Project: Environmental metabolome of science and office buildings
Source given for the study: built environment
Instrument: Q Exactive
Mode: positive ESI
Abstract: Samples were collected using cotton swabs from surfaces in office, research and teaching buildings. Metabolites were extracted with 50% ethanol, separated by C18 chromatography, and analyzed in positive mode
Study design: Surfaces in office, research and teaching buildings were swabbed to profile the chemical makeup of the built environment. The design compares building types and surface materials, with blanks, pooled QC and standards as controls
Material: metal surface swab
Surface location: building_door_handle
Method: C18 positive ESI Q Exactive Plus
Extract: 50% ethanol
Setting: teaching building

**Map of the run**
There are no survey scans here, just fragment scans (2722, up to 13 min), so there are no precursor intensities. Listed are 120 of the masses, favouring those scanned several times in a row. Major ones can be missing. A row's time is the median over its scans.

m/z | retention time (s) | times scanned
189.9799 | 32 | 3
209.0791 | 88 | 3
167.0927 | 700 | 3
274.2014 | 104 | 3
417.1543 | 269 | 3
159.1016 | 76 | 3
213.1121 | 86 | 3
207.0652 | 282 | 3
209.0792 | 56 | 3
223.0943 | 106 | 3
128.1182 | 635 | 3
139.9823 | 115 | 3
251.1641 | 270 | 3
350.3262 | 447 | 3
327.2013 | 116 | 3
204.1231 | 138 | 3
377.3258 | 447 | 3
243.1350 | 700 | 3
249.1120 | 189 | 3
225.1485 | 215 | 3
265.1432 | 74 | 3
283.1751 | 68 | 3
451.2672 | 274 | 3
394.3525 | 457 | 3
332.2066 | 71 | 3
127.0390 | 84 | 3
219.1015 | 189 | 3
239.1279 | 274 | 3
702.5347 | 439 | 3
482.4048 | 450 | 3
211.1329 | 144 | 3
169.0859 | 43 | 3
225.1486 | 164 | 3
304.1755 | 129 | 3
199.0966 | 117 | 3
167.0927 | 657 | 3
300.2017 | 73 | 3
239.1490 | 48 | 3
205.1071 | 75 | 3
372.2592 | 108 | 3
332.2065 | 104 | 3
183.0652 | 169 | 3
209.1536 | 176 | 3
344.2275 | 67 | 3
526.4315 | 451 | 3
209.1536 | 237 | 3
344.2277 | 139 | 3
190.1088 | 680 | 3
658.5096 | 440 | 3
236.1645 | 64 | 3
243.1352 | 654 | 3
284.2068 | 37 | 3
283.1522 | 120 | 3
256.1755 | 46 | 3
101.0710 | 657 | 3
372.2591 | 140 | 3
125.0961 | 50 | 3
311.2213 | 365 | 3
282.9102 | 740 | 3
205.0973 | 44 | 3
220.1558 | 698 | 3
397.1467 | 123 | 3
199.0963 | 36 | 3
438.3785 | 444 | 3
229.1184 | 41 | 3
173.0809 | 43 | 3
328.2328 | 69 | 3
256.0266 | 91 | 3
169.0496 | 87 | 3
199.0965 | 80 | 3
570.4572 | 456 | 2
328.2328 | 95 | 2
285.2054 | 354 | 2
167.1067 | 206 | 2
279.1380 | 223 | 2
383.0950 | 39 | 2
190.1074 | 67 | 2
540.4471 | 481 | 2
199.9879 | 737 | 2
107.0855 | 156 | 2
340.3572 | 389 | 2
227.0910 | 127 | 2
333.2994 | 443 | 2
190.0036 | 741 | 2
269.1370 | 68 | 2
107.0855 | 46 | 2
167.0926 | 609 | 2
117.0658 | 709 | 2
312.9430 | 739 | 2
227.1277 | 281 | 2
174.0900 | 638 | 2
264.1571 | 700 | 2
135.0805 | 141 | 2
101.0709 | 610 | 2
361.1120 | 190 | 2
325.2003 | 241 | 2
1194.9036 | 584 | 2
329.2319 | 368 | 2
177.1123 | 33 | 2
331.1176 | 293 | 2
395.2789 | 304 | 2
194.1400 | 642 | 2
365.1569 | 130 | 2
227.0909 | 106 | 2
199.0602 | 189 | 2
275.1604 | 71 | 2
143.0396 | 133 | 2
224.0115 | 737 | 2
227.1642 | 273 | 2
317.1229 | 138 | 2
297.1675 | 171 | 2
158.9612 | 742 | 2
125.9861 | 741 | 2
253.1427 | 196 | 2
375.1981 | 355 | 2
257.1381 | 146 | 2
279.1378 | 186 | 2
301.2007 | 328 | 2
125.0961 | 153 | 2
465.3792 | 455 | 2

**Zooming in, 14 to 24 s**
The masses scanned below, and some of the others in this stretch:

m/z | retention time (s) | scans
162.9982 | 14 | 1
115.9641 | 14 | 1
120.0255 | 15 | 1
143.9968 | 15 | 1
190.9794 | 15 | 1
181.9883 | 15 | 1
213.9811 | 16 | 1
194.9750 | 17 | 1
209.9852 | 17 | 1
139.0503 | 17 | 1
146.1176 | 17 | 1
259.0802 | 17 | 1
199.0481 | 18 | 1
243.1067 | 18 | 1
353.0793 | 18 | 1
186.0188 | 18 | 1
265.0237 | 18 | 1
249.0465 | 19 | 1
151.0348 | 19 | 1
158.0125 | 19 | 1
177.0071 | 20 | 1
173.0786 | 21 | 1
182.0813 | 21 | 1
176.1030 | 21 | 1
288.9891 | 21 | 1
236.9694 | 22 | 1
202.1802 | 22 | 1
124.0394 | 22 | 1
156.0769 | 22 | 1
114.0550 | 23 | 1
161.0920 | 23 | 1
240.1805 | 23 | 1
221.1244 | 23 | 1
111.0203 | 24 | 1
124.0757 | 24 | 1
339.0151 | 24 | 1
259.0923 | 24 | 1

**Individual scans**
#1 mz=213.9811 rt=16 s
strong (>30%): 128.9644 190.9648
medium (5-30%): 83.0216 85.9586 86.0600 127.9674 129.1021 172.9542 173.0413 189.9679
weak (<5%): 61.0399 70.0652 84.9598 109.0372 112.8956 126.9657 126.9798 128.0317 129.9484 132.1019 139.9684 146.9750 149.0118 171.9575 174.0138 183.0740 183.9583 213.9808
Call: Reads as inorganic or metal-containing ion.

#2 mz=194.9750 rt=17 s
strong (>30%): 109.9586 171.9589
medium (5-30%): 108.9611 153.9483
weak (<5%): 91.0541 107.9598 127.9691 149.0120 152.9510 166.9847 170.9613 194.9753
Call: Reads as inorganic or metal-containing ion.

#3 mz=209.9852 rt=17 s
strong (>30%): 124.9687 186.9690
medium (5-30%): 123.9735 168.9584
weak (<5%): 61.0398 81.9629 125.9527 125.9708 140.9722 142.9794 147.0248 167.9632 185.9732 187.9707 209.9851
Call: Reads as inorganic or metal-containing ion.

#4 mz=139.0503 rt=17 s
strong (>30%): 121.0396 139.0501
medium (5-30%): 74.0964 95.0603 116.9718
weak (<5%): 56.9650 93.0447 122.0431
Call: [M+H]+ of C6H6N2O2, probably Urocanic acid, O=C(O)C=Cc1cnc[nH]1. Class: Azoles.
Possible structures for C6H6N2O2 [M+H]+ (probability):
Urocanic acid, O=C(O)C=Cc1cnc[nH]1 (90%)
2-(1H-pyrimidin-6-ylidene)acetic acid, O=C(O)C=C1C=CN=CN1 (4%)
none of these (6%)
Peaks:
139.0501 C6H7N2O2+ (precursor)
121.0396 C6H5N2O+ (loss of H2O)
95.0603 C5H7N2+ (loss of CO2)

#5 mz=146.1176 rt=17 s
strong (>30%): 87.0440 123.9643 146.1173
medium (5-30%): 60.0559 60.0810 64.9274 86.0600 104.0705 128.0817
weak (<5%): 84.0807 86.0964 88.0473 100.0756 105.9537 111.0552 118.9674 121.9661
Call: Ion formula C7H16NO2+; adduct and structure open. A better scan would help confirm this.
Peaks:
146.1173 C7H16NO2+ (precursor)
104.0705 C4H10NO2+ (loss of C3H6)
87.0440 C4H7O2+ (loss of C3H9N)
86.0600 C4H8NO+ (loss of C3H8O)
60.0810 C3H10N+ (loss of C4H6O2)

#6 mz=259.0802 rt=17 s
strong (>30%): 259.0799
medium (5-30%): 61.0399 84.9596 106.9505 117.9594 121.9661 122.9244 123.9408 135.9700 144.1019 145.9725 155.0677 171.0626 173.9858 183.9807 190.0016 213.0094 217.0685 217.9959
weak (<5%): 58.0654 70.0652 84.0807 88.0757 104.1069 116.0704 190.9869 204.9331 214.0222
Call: Mass differences fit C2H2O to 217.0685, C2H7N to 214.0222. Low-mass fragments fit 116.0704 C5H10NO2+, 88.0757 C4H10NO+, 84.0807 C5H10N+, 70.0652 C4H8N+, 58.0654 C3H8N+. Often a marker: 84.0807 (lysine or pipecolate immonium), 70.0652 (proline immonium); isomers are possible.

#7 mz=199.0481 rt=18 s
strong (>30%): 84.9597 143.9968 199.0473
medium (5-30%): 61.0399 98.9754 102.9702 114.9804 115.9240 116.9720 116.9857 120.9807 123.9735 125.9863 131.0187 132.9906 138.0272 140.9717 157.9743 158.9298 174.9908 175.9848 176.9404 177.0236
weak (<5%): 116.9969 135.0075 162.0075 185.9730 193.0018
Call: Likely calcium adduct ion: CaC3H12N4O2Na+.

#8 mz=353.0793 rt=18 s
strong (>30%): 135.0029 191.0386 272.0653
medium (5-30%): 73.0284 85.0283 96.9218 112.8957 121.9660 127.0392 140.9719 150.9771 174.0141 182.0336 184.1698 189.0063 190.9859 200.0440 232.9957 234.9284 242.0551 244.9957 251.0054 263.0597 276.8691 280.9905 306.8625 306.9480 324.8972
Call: Low-mass fragments fit 127.0392 C6H7O3+, 85.0283 C4H5O2+, 73.0284 C3H5O2+.

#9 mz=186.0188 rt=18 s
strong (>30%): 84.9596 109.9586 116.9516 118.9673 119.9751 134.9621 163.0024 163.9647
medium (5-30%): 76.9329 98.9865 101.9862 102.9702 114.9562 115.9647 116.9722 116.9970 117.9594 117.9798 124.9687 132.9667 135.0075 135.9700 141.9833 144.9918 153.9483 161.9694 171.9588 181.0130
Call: Reads as inorganic or metal-containing ion.

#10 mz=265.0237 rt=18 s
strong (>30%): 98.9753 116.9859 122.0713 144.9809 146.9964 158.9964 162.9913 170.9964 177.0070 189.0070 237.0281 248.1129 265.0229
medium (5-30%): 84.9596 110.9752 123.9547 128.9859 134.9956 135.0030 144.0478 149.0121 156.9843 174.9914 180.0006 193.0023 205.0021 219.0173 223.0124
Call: Likely calcium adduct ion: CaC7H13O8+.

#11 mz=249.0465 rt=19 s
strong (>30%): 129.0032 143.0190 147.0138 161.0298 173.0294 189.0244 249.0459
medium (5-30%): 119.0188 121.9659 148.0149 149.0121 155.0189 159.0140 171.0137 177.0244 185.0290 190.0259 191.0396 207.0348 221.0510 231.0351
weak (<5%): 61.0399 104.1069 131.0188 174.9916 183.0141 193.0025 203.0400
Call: Mass differences fit CO to 221.0510, C2H2O to 207.0348, C2H4O2 to 189.0244.

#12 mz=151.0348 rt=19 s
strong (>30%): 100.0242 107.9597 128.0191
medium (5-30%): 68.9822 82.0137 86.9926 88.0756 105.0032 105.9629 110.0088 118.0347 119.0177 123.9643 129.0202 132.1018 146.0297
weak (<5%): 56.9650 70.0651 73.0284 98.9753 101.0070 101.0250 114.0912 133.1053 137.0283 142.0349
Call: Likely magnesium adduct ion: MgC5H7N2O2+.

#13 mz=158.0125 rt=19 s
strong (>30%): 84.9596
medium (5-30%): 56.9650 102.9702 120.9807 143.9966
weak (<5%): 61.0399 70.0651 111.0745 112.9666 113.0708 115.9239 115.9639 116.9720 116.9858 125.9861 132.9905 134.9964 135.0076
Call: Reads as inorganic or metal-containing ion.

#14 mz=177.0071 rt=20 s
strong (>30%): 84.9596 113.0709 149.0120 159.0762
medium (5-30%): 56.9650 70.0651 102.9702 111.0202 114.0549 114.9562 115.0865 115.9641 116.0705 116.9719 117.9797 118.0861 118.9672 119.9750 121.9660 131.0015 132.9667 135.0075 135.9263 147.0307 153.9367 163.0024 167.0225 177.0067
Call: Reads as metal adduct ion.

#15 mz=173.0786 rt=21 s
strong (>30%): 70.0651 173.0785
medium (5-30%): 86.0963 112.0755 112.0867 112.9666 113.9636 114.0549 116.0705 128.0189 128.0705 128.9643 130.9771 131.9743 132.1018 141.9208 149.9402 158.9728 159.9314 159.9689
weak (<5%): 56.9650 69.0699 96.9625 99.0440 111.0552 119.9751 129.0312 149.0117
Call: Low-mass fragments fit 128.0705 C6H10NO2+, 116.0705 C5H10NO2+, 114.0549 C5H8NO2+, 112.0867 C5H10N3+, 111.0552 C5H7N2O+, 99.0440 C5H7O2+, 70.0651 C4H8N+. Often a marker: 70.0651 (proline immonium); isomers are possible.

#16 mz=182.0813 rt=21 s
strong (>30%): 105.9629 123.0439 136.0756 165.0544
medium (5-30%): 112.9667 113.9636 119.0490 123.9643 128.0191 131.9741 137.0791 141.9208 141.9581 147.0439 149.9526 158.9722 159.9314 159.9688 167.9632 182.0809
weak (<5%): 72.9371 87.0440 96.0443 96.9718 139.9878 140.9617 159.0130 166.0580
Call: Mass differences fit NH3 to 165.0544, H2O + NH3 to 147.0439, CH2O2 to 136.0756. Low-mass fragments fit 136.0756 C8H10NO+, 123.0439 C7H7O2+. Often a marker: 136.0756 (tyrosine immonium); isomers are possible.

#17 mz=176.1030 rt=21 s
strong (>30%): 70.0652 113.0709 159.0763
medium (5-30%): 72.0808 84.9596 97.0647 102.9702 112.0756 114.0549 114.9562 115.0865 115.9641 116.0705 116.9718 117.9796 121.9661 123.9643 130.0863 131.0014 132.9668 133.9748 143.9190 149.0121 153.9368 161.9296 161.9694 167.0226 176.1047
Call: C6H14N3O3+; most likely C6H13N3O3 as [M+H]+. No structure assigned. Class: Carboxylic acids and derivatives.
Possible structures for C6H13N3O3 [M+H]+ (probability):
Citrulline, NC(=O)NCCCC(N)C(=O)O (35%)
none of these (65%)
Peaks:
176.1047 C6H14N3O3+ (precursor)
159.0763 C6H11N2O3+ (loss of NH3)
116.0705 C5H10NO2+ (loss of CH4N2O)
115.0865 C5H11N2O+ (loss of CH3NO2)
114.0549 C5H8NO2+ (loss of CH6N2O)
113.0709 C5H9N2O+ (loss of CH5NO2)
72.0808 C4H10N+
70.0652 C4H8N+

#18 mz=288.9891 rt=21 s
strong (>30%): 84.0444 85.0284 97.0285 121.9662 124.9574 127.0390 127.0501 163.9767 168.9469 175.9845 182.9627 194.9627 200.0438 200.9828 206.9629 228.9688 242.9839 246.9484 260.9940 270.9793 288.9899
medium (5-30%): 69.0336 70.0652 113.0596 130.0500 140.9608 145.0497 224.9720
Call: Reads as inorganic or metal-containing ion.

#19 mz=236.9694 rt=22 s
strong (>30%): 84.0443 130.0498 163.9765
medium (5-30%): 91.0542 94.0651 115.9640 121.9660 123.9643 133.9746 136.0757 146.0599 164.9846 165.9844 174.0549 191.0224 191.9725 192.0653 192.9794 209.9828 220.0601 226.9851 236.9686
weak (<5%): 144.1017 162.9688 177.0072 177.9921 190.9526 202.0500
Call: Likely iron adduct ion: FeC5H9O7+.

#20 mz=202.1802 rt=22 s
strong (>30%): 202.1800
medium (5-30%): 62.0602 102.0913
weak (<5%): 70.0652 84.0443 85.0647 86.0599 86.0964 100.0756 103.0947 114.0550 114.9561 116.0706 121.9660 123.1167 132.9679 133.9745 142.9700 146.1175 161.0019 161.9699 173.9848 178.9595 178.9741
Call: Tentative: 4-Hydroxy-1-(2-hydroxyethyl)-2,2,6,6-tetramethylpiperidine (C11H23NO2, [M+H]+), CC1(C)CC(O)CC(C)(C)N1CCO, or a close isomer.
Peaks:
202.1800 C11H24NO2+ (precursor)
146.1175 C7H16NO2+ (loss of C4H8)
123.1167 C9H15+
102.0913 C5H12NO+
85.0647 C5H9O+
62.0602 C2H8NO+

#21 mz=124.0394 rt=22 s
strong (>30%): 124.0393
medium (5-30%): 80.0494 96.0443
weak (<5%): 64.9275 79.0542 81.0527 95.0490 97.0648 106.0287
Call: [M+H]+ of C6H5NO2, probably nicotinic acid, O=C(O)c1cccnc1. Class: Pyridines and derivatives.
Possible structures for C6H5NO2 [M+H]+ (probability):
nicotinic acid, O=C(O)c1cccnc1 (88%)
none of these (12%)
Peaks:
124.0393 C6H6NO2+ (precursor)
106.0287 C6H4NO+ (loss of H2O)
96.0443 C5H6NO+ (loss of CO)
80.0494 C5H6N+ (loss of CO2)

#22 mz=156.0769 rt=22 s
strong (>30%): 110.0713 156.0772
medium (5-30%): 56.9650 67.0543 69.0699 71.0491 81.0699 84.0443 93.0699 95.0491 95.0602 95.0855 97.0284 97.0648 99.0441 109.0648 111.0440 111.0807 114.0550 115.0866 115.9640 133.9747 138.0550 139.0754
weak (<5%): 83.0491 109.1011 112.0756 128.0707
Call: [M+H]+ of C6H9N3O2; a weak lead is histidine, NC(Cc1c[nH]cn1)C(=O)O or something close to it.
Possible structures for C6H9N3O2 [M+H]+ (probability):
histidine, NC(Cc1c[nH]cn1)C(=O)O (26%)
none of these (74%)
Peaks:
156.0772 C6H10N3O2+ (precursor)
114.0550 C5H8NO2+ (loss of CH2N2)
110.0713 C5H8N3+ (loss of CH2O2)
99.0441 C5H7O2+ (loss of CH3N3)
97.0284 C5H5O2+ (loss of CH5N3)
95.0602 C5H7N2+ (loss of CH3NO2)
84.0443 C4H6NO+ (loss of C2H4N2O)
83.0491 C5H7O+ (loss of CH3N3O)
71.0491 C4H7O+ (loss of C2H3N3O)
69.0699 C5H9+ (loss of CHN3O2)
67.0543 C5H7+ (loss of CH3N3O2)

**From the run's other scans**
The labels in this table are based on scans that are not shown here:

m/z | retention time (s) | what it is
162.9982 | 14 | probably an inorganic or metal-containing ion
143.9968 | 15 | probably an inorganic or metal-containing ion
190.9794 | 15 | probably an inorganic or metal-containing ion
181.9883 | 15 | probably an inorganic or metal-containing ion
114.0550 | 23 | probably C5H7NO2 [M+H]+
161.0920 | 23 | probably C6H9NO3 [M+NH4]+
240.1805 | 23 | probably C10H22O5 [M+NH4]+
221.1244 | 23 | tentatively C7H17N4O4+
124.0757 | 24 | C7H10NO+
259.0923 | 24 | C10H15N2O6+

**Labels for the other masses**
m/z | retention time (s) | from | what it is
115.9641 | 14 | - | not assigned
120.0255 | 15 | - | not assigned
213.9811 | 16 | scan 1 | probably an inorganic or metal-containing ion
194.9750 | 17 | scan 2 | probably an inorganic or metal-containing ion
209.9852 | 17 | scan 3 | probably an inorganic or metal-containing ion
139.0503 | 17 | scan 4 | likely Urocanic acid, C6H6N2O2 [M+H]+
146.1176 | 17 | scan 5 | probably C7H16NO2+
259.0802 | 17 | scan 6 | not assigned
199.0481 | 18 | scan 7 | probably a calcium adduct ion
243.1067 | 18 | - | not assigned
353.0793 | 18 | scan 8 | not assigned
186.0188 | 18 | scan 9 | probably an inorganic or metal-containing ion
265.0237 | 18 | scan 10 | probably a calcium adduct ion
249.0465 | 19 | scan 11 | not assigned
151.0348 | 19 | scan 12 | probably a magnesium adduct ion
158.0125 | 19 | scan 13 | probably an inorganic or metal-containing ion
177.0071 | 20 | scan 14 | probably a metal adduct ion
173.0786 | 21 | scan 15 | not assigned
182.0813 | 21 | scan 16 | not assigned
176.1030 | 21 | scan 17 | probably C6H13N3O3 [M+H]+
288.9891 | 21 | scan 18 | probably an inorganic or metal-containing ion
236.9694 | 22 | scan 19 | probably an iron adduct ion
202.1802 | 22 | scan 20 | tentatively 4-Hydroxy-1-(2-hydroxyethyl)-2,2,6,6-tetramethylpiperidine or an isomer, C11H23NO2 [M+H]+, usually a lab contaminant
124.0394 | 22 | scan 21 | likely nicotinic acid, C6H5NO2 [M+H]+
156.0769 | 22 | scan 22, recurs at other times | tentatively histidine or an isomer, C6H9N3O2 [M+H]+ (perhaps background, or a peak's tail)
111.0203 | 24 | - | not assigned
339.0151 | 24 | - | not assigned